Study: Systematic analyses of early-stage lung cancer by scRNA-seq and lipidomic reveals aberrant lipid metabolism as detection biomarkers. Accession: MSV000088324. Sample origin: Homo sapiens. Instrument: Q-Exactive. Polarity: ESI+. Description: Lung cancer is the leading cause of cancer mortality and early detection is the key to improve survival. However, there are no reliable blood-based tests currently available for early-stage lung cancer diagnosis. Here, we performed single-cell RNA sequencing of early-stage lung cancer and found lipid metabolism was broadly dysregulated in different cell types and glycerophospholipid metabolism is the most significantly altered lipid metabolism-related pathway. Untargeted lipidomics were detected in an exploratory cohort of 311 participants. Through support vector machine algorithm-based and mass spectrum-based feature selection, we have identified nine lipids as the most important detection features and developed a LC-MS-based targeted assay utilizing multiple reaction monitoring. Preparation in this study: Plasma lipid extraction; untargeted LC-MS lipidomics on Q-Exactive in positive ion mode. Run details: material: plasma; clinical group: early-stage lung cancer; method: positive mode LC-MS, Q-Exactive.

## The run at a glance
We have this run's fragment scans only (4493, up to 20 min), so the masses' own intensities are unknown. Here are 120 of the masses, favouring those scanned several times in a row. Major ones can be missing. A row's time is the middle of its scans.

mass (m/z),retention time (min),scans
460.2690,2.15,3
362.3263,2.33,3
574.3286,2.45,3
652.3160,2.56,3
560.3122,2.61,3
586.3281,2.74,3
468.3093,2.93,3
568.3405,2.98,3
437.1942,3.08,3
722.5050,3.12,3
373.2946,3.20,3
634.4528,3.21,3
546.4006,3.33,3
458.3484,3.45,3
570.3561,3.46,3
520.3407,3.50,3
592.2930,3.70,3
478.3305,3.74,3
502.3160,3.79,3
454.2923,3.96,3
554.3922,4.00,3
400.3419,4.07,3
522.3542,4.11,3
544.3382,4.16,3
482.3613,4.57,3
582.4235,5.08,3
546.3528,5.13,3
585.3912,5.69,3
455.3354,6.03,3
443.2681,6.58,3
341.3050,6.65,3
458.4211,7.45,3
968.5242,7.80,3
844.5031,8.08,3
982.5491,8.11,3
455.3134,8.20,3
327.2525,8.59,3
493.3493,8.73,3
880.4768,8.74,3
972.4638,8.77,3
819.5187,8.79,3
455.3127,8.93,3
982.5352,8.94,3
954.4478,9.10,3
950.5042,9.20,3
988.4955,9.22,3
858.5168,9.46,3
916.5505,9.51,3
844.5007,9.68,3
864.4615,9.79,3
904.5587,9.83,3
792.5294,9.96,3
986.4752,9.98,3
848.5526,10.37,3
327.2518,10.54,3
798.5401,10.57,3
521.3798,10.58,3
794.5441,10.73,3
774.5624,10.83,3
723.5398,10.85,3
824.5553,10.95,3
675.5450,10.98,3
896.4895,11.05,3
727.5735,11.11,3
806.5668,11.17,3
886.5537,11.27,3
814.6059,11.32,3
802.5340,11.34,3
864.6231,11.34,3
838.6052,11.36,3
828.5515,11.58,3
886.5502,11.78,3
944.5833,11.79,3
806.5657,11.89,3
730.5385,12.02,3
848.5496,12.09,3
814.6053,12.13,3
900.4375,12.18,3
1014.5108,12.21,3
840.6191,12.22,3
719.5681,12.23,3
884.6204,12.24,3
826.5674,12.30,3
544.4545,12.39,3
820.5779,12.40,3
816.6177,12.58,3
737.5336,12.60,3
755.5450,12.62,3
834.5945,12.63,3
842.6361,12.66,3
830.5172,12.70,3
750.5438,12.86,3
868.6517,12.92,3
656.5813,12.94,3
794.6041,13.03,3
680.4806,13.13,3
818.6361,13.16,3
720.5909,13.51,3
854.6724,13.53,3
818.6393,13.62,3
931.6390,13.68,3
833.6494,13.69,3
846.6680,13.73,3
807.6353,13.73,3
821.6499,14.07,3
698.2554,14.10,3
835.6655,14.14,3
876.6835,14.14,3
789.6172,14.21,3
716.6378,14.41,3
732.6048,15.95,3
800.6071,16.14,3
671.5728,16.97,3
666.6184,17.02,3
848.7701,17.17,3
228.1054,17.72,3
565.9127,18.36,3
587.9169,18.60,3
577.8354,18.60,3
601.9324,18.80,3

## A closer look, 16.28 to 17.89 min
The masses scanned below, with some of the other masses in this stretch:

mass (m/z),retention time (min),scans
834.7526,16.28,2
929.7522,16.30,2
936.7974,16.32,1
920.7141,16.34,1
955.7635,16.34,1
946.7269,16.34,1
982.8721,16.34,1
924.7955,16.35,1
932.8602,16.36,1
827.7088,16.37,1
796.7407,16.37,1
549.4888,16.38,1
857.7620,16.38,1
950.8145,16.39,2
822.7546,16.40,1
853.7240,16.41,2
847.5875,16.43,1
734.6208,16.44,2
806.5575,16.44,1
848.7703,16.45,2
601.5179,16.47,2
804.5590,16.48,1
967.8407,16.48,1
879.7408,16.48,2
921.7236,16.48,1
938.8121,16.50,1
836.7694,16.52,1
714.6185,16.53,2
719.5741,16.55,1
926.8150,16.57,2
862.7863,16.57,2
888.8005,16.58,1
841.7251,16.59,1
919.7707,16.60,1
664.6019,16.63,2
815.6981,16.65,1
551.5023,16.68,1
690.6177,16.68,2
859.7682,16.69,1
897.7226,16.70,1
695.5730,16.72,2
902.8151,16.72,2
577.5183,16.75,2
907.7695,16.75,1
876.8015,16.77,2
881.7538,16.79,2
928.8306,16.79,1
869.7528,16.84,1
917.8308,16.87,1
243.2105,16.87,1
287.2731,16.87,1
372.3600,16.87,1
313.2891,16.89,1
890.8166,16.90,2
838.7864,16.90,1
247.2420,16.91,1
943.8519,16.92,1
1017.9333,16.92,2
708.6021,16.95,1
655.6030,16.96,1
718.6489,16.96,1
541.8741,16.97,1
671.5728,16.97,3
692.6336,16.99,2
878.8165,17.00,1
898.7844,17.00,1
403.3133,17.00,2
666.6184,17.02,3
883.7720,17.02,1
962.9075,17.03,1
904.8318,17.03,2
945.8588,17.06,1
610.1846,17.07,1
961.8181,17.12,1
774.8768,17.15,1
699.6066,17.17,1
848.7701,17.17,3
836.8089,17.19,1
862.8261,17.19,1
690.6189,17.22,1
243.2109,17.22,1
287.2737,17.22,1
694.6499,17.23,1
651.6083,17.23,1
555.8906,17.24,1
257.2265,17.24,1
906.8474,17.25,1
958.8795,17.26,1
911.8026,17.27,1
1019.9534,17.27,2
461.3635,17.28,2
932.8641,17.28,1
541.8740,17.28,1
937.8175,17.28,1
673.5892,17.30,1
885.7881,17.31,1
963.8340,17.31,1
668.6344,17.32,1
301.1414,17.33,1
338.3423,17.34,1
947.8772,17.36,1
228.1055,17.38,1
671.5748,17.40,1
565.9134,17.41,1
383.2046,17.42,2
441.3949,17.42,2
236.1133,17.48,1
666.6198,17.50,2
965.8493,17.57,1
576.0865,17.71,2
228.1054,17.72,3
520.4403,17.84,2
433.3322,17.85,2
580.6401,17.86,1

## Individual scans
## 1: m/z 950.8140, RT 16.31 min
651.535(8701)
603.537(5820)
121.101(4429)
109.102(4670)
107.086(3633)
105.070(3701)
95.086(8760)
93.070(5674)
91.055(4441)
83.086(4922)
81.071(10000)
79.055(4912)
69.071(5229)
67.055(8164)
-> triacylglycerol; TG 58:7; C61H104O6; [M+NH4]+.
Peak formulas, by exact mass:
  67.055 = C5H7+
  69.071 = C5H9+
  79.055 = C6H7+
  81.071 = C6H9+
  83.086 = C6H11+
  91.055 = C7H7+
  93.070 = C7H9+
  95.086 = C7H11+
  105.070 = C8H9+
  107.086 = C8H11+
  109.102 = C8H13+
  121.101 = C9H13+
  603.537 = C39H71O4+
  651.535 = C43H71O4+

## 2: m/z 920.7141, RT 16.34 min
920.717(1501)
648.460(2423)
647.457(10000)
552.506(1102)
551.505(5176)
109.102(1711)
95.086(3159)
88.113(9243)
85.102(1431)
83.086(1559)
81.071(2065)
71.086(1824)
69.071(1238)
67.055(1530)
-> Ion formula probably C56H99KNO6+. This ion alone may not settle the call.
Peak formulas, by exact mass:
  67.055 = C5H7+
  69.071 = C5H9+
  71.086 = C5H11+
  81.071 = C6H9+
  83.086 = C6H11+
  85.102 = C6H13+
  88.113 = C5H14N+
  95.086 = C7H11+
  109.102 = C8H13+
  551.505 = C35H67O4+
  920.717 = C56H99KNO6+ precursor

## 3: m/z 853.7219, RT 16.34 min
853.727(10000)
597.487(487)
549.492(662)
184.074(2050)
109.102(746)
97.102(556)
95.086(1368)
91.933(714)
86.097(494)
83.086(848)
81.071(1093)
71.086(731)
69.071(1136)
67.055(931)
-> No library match. No confident formula. By mass alone: 109.102 C8H13+, 97.102 C7H13+, 95.086 C7H11+, 86.097 C5H12N+, 83.086 C6H11+, 81.071 C6H9+, 71.086 C5H11+, 69.071 C5H9+, 67.055 C5H7+.

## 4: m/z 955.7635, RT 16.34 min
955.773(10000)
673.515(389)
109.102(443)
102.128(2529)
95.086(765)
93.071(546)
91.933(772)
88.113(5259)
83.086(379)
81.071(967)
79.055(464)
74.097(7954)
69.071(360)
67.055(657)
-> Elutes with scan 1, and the two masses fit one molecule, C61H104O6, as [M+NH4]+ there and [M+Na]+ here. The ion is then C61H104NaO6+.

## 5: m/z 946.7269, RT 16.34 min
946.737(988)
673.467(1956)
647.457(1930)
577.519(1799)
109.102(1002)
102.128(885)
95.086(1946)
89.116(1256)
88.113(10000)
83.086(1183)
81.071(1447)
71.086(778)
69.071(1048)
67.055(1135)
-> Ion formula probably C58H101KNO6+. This ion alone may not settle the call.
Peak formulas, by exact mass:
  67.055 = C5H7+
  69.071 = C5H9+
  71.086 = C5H11+
  81.071 = C6H9+
  83.086 = C6H11+
  88.113 = C5H14N+
  95.086 = C7H11+
  102.128 = C6H16N+
  109.102 = C8H13+
  673.467 = C42H66KO4+
  946.737 = C58H101KNO6+ precursor

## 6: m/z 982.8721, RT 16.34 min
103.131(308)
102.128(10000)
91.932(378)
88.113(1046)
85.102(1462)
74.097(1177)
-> Ion formula probably C63H116NO6+. A better scan would help confirm this.
Peak formulas, by exact mass:
  85.102 = C6H13+

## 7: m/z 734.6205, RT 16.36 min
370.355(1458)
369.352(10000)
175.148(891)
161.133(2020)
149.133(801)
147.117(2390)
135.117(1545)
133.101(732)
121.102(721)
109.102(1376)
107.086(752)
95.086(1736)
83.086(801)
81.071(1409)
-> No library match. No confident formula. By mass alone: 95.086 C7H11+, 83.086 C6H11+, 81.071 C6H9+.

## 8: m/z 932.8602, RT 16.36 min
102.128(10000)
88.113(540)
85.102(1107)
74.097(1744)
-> Ion formula probably C59H114NO6+.
Peak formulas, by exact mass:
  85.102 = C6H13+

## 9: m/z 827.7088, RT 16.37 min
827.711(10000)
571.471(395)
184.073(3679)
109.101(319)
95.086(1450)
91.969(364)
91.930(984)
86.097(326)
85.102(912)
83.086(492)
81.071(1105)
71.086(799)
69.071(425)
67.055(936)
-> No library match. No confident formula. By mass alone: 95.086 C7H11+, 86.097 C5H12N+, 85.102 C6H13+, 83.086 C6H11+, 81.071 C6H9+, 71.086 C5H11+, 69.071 C5H9+, 67.055 C5H7+.

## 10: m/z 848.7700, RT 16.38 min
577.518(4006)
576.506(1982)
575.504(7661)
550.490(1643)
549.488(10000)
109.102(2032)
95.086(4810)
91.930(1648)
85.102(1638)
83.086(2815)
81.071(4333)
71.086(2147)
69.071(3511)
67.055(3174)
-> triacylglycerol; TG 50:2; C53H98O6; [M+NH4]+. Sum composition; the individual chains are not resolved.
Peak formulas, by exact mass:
  67.055 = C5H7+
  69.071 = C5H9+
  71.086 = C5H11+
  81.071 = C6H9+
  83.086 = C6H11+
  85.102 = C6H13+
  95.086 = C7H11+
  109.102 = C8H13+
  549.488 = C35H65O4+
  575.504 = C37H67O4+
  577.518 = C37H69O4+

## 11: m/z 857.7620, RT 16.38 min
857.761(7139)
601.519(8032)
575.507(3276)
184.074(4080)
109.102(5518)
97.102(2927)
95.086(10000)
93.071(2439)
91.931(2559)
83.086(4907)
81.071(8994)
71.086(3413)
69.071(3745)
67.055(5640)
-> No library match. No confident formula. By mass alone: 97.102 C7H13+, 95.086 C7H11+, 93.071 C7H9+, 83.086 C6H11+, 81.071 C6H9+, 71.086 C5H11+, 69.071 C5H9+, 67.055 C5H7+.

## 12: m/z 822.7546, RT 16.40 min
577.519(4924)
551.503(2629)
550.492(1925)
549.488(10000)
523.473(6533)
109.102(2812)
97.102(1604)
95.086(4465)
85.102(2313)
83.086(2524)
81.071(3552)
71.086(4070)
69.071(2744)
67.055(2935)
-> triacylglycerol; TG 48:1; C51H96O6; [M+NH4]+.
Peak formulas, by exact mass:
  67.055 = C5H7+
  69.071 = C5H9+
  71.086 = C5H11+
  81.071 = C6H9+
  83.086 = C6H11+
  85.102 = C6H13+
  95.086 = C7H11+
  97.102 = C7H13+
  109.102 = C8H13+
  523.473 = C33H63O4+
  549.488 = C35H65O4+
  551.503 = C35H67O4+
  577.519 = C37H69O4+

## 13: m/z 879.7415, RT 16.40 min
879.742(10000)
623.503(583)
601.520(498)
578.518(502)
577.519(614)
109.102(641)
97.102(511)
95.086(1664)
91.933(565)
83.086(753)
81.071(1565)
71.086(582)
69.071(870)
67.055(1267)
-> Ion formula probably C55H100NaO6+.
Peak formulas, by exact mass:
  67.055 = C5H7+
  69.071 = C5H9+
  71.086 = C5H11+
  81.071 = C6H9+
  83.086 = C6H11+
  95.086 = C7H11+
  97.102 = C7H13+
  109.102 = C8H13+
  623.503 = C39H68NaO4+
  879.742 = C55H100NaO6+ precursor

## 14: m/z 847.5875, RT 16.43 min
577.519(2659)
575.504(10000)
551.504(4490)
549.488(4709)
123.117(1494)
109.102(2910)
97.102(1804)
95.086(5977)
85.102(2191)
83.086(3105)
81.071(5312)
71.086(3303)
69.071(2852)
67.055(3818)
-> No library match. No confident formula. By mass alone: 97.102 C7H13+, 95.086 C7H11+, 85.102 C6H13+, 83.086 C6H11+, 81.071 C6H9+, 71.086 C5H11+, 69.071 C5H9+, 67.055 C5H7+.

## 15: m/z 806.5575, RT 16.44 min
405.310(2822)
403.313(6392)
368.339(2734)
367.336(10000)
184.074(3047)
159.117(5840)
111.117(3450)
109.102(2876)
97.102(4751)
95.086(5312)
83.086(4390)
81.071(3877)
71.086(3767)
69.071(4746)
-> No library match. No confident formula. By mass alone: 111.117 C8H15+, 97.102 C7H13+, 95.086 C7H11+, 83.086 C6H11+, 81.071 C6H9+, 71.086 C5H11+, 69.071 C5H9+.

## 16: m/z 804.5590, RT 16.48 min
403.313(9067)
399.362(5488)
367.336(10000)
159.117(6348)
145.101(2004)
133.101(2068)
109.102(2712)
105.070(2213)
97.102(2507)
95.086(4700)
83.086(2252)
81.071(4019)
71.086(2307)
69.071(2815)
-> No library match. No confident formula. By mass alone: 97.102 C7H13+, 95.086 C7H11+, 83.086 C6H11+, 81.071 C6H9+, 71.086 C5H11+, 69.071 C5H9+.

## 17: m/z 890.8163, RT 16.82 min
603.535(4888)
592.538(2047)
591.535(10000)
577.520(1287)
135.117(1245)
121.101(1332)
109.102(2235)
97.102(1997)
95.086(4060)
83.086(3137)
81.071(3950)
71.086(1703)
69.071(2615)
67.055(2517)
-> Composition C56H108NO6+; not identified further. Class: Glycerolipids.
Peak formulas, by exact mass:
  67.055 = C5H7+
  69.071 = C5H9+
  71.086 = C5H11+
  81.071 = C6H9+
  83.086 = C6H11+
  95.086 = C7H11+
  97.102 = C7H13+
  109.102 = C8H13+
  121.101 = C9H13+
  135.117 = C10H15+
  577.520 = C37H69O4+
  591.535 = C38H71O4+
  603.535 = C39H71O4+

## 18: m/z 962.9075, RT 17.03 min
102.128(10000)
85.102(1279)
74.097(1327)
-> Ion formula probably C61H120NO6+. A better scan would help confirm this.
Peak formulas, by exact mass:
  85.102 = C6H13+

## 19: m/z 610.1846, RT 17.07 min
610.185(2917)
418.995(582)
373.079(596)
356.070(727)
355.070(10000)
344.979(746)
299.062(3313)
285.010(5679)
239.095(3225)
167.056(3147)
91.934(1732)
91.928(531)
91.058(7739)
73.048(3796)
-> Likely siloxane background ion.

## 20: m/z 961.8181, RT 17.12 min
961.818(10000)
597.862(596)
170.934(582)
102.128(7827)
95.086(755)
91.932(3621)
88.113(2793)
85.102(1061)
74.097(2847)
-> Ion formula probably C61H110NaO6+. A better scan would help confirm this. Much of the strong signal is not assigned to this ion.

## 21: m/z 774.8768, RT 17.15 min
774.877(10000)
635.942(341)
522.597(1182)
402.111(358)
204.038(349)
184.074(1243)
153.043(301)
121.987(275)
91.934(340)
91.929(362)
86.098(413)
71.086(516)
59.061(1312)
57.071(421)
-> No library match. No confident formula. By mass alone: 86.098 C5H12N+, 71.086 C5H11+, 59.061 C2H7N2+, 57.071 C4H9+.

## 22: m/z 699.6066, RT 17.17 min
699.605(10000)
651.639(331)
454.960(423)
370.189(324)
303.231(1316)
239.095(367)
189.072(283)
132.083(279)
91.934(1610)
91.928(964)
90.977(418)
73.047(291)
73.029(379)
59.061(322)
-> Ion formula probably C47H80NaO2+.

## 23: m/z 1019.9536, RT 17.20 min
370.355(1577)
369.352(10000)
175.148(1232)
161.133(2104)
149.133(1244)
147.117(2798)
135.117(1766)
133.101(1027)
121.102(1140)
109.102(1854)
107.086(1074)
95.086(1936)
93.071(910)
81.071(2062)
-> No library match. No confident formula. By mass alone: 107.086 C8H11+, 95.086 C7H11+, 93.071 C7H9+, 81.071 C6H9+.

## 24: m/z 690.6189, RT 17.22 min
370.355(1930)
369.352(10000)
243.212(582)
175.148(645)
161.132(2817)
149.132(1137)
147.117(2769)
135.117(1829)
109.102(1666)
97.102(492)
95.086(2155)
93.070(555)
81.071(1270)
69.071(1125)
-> cholesteryl ester; CE 20:4; C47H76O2; [M+NH4]+. The chain is known only by its carbons and double bonds.
Peak formulas, by exact mass:
  69.071 = C5H9+
  81.071 = C6H9+
  93.070 = C7H9+
  95.086 = C7H11+
  97.102 = C7H13+
  109.102 = C8H13+
  135.117 = C10H15+
  147.117 = C11H15+
  149.132 = C11H17+
  161.132 = C12H17+
  175.148 = C13H19+
  243.212 = C18H27+
  369.352 = C27H45+

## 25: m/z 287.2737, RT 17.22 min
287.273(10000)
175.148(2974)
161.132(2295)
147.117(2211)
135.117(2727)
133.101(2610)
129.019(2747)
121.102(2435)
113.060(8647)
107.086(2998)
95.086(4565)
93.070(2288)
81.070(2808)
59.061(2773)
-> Composition C21H35+; not identified further.
Peak formulas, by exact mass:
  81.070 = C6H9+
  93.070 = C7H9+
  95.086 = C7H11+
  107.086 = C8H11+
  121.102 = C9H13+
  133.101 = C10H13+
  135.117 = C10H15+
  147.117 = C11H15+
  161.132 = C12H17+
  175.148 = C13H19+
  287.273 = C21H35+ precursor

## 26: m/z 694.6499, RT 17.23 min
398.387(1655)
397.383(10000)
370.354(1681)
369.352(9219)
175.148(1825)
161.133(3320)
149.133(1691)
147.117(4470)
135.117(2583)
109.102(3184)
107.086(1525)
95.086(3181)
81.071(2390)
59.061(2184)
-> [M+NH4]+ of CE 20:2, C47H80O2 (rule-based lipid annotation).
Peak formulas, by exact mass:
  81.071 = C6H9+
  95.086 = C7H11+
  107.086 = C8H11+
  109.102 = C8H13+
  135.117 = C10H15+
  147.117 = C11H15+
  149.133 = C11H17+
  161.133 = C12H17+
  175.148 = C13H19+
  369.352 = C27H45+
  397.383 = C29H49+

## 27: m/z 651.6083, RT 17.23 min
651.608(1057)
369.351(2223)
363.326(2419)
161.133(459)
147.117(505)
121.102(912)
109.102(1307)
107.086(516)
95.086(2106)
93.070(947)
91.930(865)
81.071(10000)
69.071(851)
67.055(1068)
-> Tentatively the lipid CE 18:1 (C45H78O2, [M+H]+).
Peak formulas, by exact mass:
  67.055 = C5H7+
  69.071 = C5H9+
  81.071 = C6H9+
  93.070 = C7H9+
  95.086 = C7H11+
  107.086 = C8H11+
  109.102 = C8H13+
  121.102 = C9H13+
  147.117 = C11H15+
  161.133 = C12H17+
  363.326 = C24H43O2+
  369.351 = C27H45+
  651.608 = C45H79O2+ precursor

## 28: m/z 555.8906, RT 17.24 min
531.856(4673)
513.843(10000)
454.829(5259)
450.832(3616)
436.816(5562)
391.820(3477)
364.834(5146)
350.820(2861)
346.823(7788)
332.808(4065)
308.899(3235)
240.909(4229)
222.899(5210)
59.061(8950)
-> Likely inorganic or metal-containing ion.

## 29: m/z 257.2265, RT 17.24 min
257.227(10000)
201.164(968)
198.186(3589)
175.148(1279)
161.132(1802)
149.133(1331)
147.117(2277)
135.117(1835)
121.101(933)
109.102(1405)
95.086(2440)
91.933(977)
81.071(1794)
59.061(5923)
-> Composition C19H29+; not identified further.
Possible structures (probability):
  CC12C=CCC1C1CC=C3CCCCC3(C)C1CC2 as [M+H]+: 21%
  Androstenol, CC12C=CCC1C1CCC3CC(O)CCC3(C)C1CC2 as [M+H-H2O]+: 7%
  Androstane-3,17-diol, CC12CCC3C(CCC4CC(O)CCC43C)C1CCC2O as [M+H-2H2O]+: 6%
  CC12CCCC=C1CCC1C2CCC2(C)C(O)CCC12 as [M+H-H2O]+: 4%
  other: 62%
Peak formulas, by exact mass:
  81.071 = C6H9+
  95.086 = C7H11+
  109.102 = C8H13+
  121.101 = C9H13+
  135.117 = C10H15+
  147.117 = C11H15+
  149.133 = C11H17+
  161.132 = C12H17+
  175.148 = C13H19+
  201.164 = C15H21+
  257.227 = C19H29+ precursor

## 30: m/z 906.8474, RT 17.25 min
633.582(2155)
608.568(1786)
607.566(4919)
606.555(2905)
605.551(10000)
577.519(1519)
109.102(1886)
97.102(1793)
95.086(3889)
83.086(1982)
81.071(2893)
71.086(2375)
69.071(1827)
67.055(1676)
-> [M+NH4]+ of TG 54:1, C57H108O6 (rule-based lipid annotation).
Peak formulas, by exact mass:
  67.055 = C5H7+
  69.071 = C5H9+
  71.086 = C5H11+
  81.071 = C6H9+
  83.086 = C6H11+
  95.086 = C7H11+
  97.102 = C7H13+
  109.102 = C8H13+
  577.519 = C37H69O4+
  605.551 = C39H73O4+
  607.566 = C39H75O4+
  633.582 = C41H77O4+

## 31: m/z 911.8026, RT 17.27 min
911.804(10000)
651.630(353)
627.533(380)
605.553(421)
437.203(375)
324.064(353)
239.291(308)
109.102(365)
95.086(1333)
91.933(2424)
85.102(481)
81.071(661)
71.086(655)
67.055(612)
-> Appears at about the same time as scan 30, and the two masses fit one molecule, C57H108O6, as [M+NH4]+ there and [M+Na]+ here. So this ion is probably C57H108NaO6+.
Peak formulas, by exact mass:
  67.055 = C5H7+
  71.086 = C5H11+
  81.071 = C6H9+
  85.102 = C6H13+
  95.086 = C7H11+
  109.102 = C8H13+
  627.533 = C39H72NaO4+
  651.630 = C42H83O4+
  911.804 = C57H108NaO6+ precursor

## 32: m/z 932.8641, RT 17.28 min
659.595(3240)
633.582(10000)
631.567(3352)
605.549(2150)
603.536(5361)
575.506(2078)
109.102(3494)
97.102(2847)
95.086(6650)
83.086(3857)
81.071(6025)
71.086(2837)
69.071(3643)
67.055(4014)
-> [M+NH4]+ of TG 56:2, C59H110O6 (rule-based lipid annotation).
Peak formulas, by exact mass:
  67.055 = C5H7+
  69.071 = C5H9+
  71.086 = C5H11+
  81.071 = C6H9+
  83.086 = C6H11+
  95.086 = C7H11+
  97.102 = C7H13+
  109.102 = C8H13+
  575.506 = C37H67O4+
  603.536 = C39H71O4+
  605.549 = C39H73O4+
  631.567 = C41H75O4+
  633.582 = C41H77O4+
  659.595 = C43H79O4+

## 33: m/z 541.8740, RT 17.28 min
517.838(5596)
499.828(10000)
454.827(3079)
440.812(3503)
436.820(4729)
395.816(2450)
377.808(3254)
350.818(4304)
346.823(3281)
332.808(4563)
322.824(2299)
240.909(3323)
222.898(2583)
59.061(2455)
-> Likely inorganic or metal-containing ion.

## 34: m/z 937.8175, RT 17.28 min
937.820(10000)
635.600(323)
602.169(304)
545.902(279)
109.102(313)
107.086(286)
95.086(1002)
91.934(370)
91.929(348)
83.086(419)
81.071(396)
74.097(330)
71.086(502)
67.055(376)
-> Comes out with scan 32, and the two masses fit one molecule, C59H110O6, as [M+NH4]+ there and [M+Na]+ here. So this ion is probably C59H110NaO6+.
Peak formulas, by exact mass:
  67.055 = C5H7+
  71.086 = C5H11+
  81.071 = C6H9+
  83.086 = C6H11+
  95.086 = C7H11+
  107.086 = C8H11+
  109.102 = C8H13+
  937.820 = C59H110NaO6+ precursor

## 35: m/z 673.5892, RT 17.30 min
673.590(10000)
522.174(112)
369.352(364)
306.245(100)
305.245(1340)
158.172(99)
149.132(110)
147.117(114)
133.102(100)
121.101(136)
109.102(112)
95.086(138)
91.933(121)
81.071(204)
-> Comes out with scan 24, and together they fit one molecule, C47H76O2, as [M+NH4]+ there and [M+H]+ here. From this scan alone: C45H78NaO2+; most likely C45H78O2 as [M+Na]+. No structure assigned. Class: Steroids and steroid derivatives. A better scan would help confirm this.
Peak formulas, by exact mass:
  81.071 = C6H9+
  95.086 = C7H11+
  109.102 = C8H13+
  133.102 = C10H13+
  147.117 = C11H15+
  305.245 = C18H34NaO2+
  673.590 = C45H78NaO2+ precursor

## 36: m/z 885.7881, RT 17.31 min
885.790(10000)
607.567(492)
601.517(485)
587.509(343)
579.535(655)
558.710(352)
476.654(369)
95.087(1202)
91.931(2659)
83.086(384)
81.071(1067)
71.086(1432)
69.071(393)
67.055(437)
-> Composition C55H106NaO6+; not identified further. Class: Glycerolipids.
Peak formulas, by exact mass:
  67.055 = C5H7+
  69.071 = C5H9+
  71.086 = C5H11+
  81.071 = C6H9+
  83.086 = C6H11+
  95.087 = C7H11+
  587.509 = C36H68NaO4+
  601.517 = C37H70NaO4+
  885.790 = C55H106NaO6+ precursor

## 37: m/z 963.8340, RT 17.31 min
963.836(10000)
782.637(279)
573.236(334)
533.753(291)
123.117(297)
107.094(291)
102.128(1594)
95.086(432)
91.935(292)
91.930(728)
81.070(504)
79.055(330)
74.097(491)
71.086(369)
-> Ion formula probably C61H112NaO6+. A better scan would help confirm this.

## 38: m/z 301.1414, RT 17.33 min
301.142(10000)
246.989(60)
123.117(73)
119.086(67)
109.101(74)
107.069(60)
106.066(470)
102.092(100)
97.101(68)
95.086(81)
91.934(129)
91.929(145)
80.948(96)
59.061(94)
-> Ion formula probably C16H22NaO4+. A better scan would help confirm this.

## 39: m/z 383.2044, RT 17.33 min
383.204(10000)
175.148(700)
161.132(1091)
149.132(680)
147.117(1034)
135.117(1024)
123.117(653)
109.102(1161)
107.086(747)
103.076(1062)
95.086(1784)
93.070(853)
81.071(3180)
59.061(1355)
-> C18H32NaO7+; most likely C18H32O7 as [M+Na]+. No structure assigned.
Possible structures for C18H32O7 [M+Na]+ (probability):
  Tributyl citrate, CCCCOC(=O)CC(O)(CC(=O)OCCCC)C(=O)OCCCC: 35%
  tris(2-methylpropyl) 2-hydroxypropane-1,2,3-tricarboxylate, CC(C)COC(=O)CC(O)(CC(=O)OCC(C)C)C(=O)OCC(C)C: 4%
  other: 61%
Peak formulas, by exact mass:
  81.071 = C6H9+
  93.070 = C7H9+
  95.086 = C7H11+
  103.076 = C5H11O2+
  107.086 = C8H11+
  109.102 = C8H13+
  123.117 = C9H15+
  135.117 = C10H15+
  149.132 = C11H17+
  161.132 = C12H17+
  383.204 = C18H32NaO7+ precursor

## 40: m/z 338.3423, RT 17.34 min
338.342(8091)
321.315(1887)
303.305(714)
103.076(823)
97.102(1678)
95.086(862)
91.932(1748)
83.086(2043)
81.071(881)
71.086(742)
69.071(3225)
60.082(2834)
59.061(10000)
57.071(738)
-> C22H44NO+; most likely C22H43NO as [M+H]+. No structure assigned.

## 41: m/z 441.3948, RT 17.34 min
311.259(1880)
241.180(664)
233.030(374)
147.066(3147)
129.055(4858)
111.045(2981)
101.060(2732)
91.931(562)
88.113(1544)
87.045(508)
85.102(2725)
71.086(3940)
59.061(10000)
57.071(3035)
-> C27H53O4+; most likely C27H52O4 as [M+H]+. No structure assigned. Class: Fatty Acyls.
Possible structures for C27H52O4 [M+H]+ (probability):
  CCCCCCCCCCCCCOC(=O)CCCCC(=O)OCCCCCCCC (in silico): 14%
  other: 86%
Peak formulas, by exact mass:
  57.071 = C4H9+
  71.086 = C5H11+
  85.102 = C6H13+
  87.045 = C4H7O2+
  101.060 = C5H9O2+
  111.045 = C6H7O2+
  129.055 = C6H9O3+
  147.066 = C6H11O4+
  241.180 = C14H25O3+
  311.259 = C19H35O3+

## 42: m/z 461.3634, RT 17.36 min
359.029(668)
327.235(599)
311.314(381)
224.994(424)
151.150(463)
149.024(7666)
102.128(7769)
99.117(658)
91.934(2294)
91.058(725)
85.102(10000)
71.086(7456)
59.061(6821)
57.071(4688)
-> [M+H]+ of C29H48O4; a weak lead is CC(C)CCCCCCCCOC(=O)c1ccccc1C(=O)OCCCCCCCC(C)C or something close to it. Class: Benzene and substituted derivatives.
Possible structures for C29H48O4 [M+H]+ (probability):
  CC(C)CCCCCCCCOC(=O)c1ccccc1C(=O)OCCCCCCCC(C)C: 8%
  1-O-decyl 2-O-undecyl benzene-1,2-dicarboxylate, CCCCCCCCCCCOC(=O)c1ccccc1C(=O)OCCCCCCCCCC: 8%
  CC(C)CCCCCCCCCCOC(=O)c1ccccc1C(=O)OCCCCCC(C)C: 5%
  1-O-decyl 2-O-(9-methyldecyl) benzene-1,2-dicarboxylate, CCCCCCCCCCOC(=O)c1ccccc1C(=O)OCCCCCCCCC(C)C: 4%
  2-O-(8-methylnonyl) 1-O-undecyl benzene-1,2-dicarboxylate, CCCCCCCCCCCOC(=O)c1ccccc1C(=O)OCCCCCCCC(C)C: 3%
  other: 72%
Peak formulas, by exact mass:
  57.071 = C4H9+
  71.086 = C5H11+
  85.102 = C6H13+
  99.117 = C7H15+
  149.024 = C8H5O3+
  151.150 = C11H19+

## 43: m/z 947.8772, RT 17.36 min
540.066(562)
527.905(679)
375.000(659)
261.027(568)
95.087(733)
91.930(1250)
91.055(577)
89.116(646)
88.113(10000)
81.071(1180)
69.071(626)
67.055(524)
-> Ion formula probably C59H115N2O6+. This ion alone may not settle the call.
Peak formulas, by exact mass:
  67.055 = C5H7+
  69.071 = C5H9+
  81.071 = C6H9+
  88.113 = C5H14N+
  91.055 = C7H7+
  95.087 = C7H11+

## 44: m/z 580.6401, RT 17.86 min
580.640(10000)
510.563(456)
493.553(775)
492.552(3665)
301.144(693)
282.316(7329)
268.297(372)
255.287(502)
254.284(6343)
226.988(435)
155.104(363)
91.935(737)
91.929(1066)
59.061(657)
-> Composition C39H82NO+; not identified further. Class: Organonitrogen compounds.
Peak formulas, by exact mass:
  254.284 = C17H36N+
  282.316 = C19H40N+
  492.552 = C34H70N+
  510.563 = C34H72NO+
  580.640 = C39H82NO+ precursor

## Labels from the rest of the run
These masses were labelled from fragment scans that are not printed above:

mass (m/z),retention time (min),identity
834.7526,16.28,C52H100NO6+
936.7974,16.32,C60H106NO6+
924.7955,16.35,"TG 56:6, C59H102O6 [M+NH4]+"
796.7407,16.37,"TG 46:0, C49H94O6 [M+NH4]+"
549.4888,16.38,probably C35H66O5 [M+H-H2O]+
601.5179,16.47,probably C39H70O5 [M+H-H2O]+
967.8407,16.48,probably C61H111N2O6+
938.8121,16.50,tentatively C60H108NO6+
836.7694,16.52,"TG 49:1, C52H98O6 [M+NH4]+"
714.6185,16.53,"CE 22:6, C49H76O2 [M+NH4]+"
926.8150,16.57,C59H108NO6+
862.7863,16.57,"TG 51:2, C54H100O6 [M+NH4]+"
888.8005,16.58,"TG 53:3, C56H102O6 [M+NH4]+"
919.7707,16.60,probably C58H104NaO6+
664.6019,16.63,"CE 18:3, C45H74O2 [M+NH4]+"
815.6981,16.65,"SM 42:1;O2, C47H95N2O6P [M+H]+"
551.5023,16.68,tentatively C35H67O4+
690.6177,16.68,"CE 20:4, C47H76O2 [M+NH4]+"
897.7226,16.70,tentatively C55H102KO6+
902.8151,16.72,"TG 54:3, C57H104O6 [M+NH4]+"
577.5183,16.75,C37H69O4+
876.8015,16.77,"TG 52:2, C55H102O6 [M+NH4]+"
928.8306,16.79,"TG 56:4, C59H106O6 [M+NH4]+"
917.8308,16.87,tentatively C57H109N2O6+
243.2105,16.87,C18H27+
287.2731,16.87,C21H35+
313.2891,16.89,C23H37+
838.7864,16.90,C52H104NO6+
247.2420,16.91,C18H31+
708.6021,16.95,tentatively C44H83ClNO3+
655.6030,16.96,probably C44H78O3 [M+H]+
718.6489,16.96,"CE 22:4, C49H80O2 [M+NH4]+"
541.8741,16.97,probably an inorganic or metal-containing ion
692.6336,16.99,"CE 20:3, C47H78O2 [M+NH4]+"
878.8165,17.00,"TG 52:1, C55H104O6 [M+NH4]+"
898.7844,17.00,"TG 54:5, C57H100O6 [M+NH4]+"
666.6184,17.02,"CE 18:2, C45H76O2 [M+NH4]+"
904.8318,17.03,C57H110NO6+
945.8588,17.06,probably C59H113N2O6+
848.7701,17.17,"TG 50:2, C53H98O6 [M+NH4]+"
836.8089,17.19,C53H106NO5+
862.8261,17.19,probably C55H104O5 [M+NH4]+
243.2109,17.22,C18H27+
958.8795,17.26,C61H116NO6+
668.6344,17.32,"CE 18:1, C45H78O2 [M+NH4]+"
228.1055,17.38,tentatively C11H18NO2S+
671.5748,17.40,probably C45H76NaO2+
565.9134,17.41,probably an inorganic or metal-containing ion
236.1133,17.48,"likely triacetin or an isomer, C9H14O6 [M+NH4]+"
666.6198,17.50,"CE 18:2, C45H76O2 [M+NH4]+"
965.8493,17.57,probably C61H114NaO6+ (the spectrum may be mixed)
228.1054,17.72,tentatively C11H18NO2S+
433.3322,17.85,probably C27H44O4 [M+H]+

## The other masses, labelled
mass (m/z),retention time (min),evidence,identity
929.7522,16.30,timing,probably [M+Na]+ of the molecule that gives 924.7955 (TG 56:6)
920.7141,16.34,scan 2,tentatively C56H99KNO6+
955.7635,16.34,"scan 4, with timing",probably [M+Na]+ of the molecule that gives 950.8145 (TG 58:7)
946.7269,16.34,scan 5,tentatively C58H101KNO6+
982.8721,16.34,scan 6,tentatively C63H116NO6+
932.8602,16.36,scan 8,tentatively C59H114NO6+
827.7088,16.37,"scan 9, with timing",probably [M+Na]+ of the molecule that gives 822.7546 (TG 48:1)
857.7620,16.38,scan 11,unknown
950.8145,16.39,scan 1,"TG 58:7, C61H104O6 [M+NH4]+"
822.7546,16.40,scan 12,"TG 48:1, C51H96O6 [M+NH4]+"
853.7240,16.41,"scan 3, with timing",probably [M+Na]+ of the molecule that gives 848.7703 (TG 50:2)
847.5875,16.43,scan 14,unknown
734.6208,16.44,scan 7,unknown
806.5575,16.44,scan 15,unknown
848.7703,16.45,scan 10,"TG 50:2, C53H98O6 [M+NH4]+"
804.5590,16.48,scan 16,unknown
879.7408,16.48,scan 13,tentatively C55H100NaO6+
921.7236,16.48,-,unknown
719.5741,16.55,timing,probably [M+Na]+ of the molecule that gives 714.6185 (CE 22:6)
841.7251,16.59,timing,probably [M+Na]+ of the molecule that gives 836.7694 (TG 49:1)
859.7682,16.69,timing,probably [M+H]+ of the molecule that gives 876.8015 (TG 52:2)
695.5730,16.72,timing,probably [M+Na]+ of the molecule that gives 690.6177 (CE 20:4)
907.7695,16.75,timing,probably [M+Na]+ of the molecule that gives 902.8151 (TG 54:3)
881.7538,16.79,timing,probably [M+Na]+ of the molecule that gives 876.8015 (TG 52:2)
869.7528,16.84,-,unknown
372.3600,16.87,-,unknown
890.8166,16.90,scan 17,C56H108NO6+
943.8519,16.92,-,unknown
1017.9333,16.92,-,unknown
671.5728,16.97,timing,probably [M+Na]+ of the molecule that gives 666.6184 (CE 18:2)
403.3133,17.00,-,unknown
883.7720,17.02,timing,probably [M+Na]+ of the molecule that gives 878.8165 (TG 52:1)
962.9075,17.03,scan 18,tentatively C61H120NO6+
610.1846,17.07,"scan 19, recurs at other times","probably a siloxane background ion (perhaps background, or a peak's tail)"
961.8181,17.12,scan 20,tentatively C61H110NaO6+ (the spectrum may be mixed)
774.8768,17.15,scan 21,unknown
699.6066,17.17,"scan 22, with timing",probably [M+Na]+ of the molecule that gives 694.6499 (CE 20:2)
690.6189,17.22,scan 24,"CE 20:4, C47H76O2 [M+NH4]+"
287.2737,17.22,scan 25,C21H35+
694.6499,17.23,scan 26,"CE 20:2, C47H80O2 [M+NH4]+"
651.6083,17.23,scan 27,"tentatively CE 18:1, C45H78O2 [M+H]+"
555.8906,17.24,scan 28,probably an inorganic or metal-containing ion
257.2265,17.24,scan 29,C19H29+
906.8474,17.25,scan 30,"TG 54:1, C57H108O6 [M+NH4]+"
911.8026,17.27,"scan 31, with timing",probably [M+Na]+ of the molecule that gives 906.8474 (TG 54:1)
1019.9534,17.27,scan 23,unknown
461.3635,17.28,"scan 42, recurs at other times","tentatively CC(C)CCCCCCCCOC(=O)c1ccccc1C(=O)OCCCCCCCC(C)C or an isomer, C29H48O4 [M+H]+, usually a lab contaminant (perhaps background, or a peak's tail)"
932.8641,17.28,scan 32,"TG 56:2, C59H110O6 [M+NH4]+"
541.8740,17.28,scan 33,probably an inorganic or metal-containing ion
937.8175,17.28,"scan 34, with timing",probably [M+Na]+ of the molecule that gives 932.8641 (TG 56:2)
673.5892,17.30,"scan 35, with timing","probably C45H78O2 [M+Na]+, though it may just be [M+H]+ of the molecule that gives 690.6189 (CE 20:4)"
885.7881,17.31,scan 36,C55H106NaO6+
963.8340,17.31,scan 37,tentatively C61H112NaO6+
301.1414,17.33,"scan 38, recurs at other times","tentatively C16H22NaO4+ (perhaps background, or a peak's tail)"
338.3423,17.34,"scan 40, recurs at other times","probably C22H43NO [M+H]+ (perhaps background, or a peak's tail)"
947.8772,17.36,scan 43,tentatively C59H115N2O6+
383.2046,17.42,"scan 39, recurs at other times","probably C18H32O7 [M+Na]+ (perhaps background, or a peak's tail)"
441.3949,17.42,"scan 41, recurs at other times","probably C27H52O4 [M+H]+ (perhaps background, or a peak's tail)"
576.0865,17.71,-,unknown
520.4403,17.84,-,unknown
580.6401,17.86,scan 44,C39H82NO+

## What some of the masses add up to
- At 16.35 min, 2 masses probably come from one molecule, TG 56:6 (C59H102O6): 924.7955 [M+NH4]+ and 929.7522 [M+Na]+.
- At 16.39 min, 2 masses probably come from one molecule, TG 58:7 (C61H104O6): 950.8145 [M+NH4]+ and 955.7635 [M+Na]+.
- At 16.40 min, 2 masses probably come from one molecule, TG 48:1 (C51H96O6): 822.7546 [M+NH4]+ and 827.7088 [M+Na]+.
- At 16.45 min, 2 masses probably come from one molecule, TG 50:2 (C53H98O6): 848.7703 [M+NH4]+ and 853.7240 [M+Na]+.
- At 16.52 min, 2 masses probably come from one molecule, TG 49:1 (C52H98O6): 836.7694 [M+NH4]+ and 841.7251 [M+Na]+.
- At 16.53 min, 2 masses probably come from one molecule, CE 22:6 (C49H76O2): 714.6185 [M+NH4]+ and 719.5741 [M+Na]+.
- At 16.68 min, 2 masses probably come from one molecule, CE 20:4 (C47H76O2): 690.6177 [M+NH4]+ and 695.5730 [M+Na]+.
- At 16.72 min, 2 masses probably come from one molecule, TG 54:3 (C57H104O6): 902.8151 [M+NH4]+ and 907.7695 [M+Na]+.
- At 16.77 min, 3 masses probably come from one molecule, TG 52:2 (C55H102O6): 876.8015 [M+NH4]+, 859.7682 [M+H]+ and 881.7538 [M+Na]+.
- At 17.00 min, 2 masses probably come from one molecule, TG 52:1 (C55H104O6): 878.8165 [M+NH4]+ and 883.7720 [M+Na]+.
- At 17.02 min, 2 masses probably come from one molecule, CE 18:2 (C45H76O2): 666.6184 [M+NH4]+ and 671.5728 [M+Na]+.
- At 17.23 min, 2 masses probably come from one molecule, CE 20:2 (C47H80O2): 694.6499 [M+NH4]+ and 699.6066 [M+Na]+.
- At 17.25 min, 2 masses probably come from one molecule, TG 54:1 (C57H108O6): 906.8474 [M+NH4]+ and 911.8026 [M+Na]+.
- At 17.28 min, 2 masses probably come from one molecule, TG 56:2 (C59H110O6): 932.8641 [M+NH4]+ and 937.8175 [M+Na]+.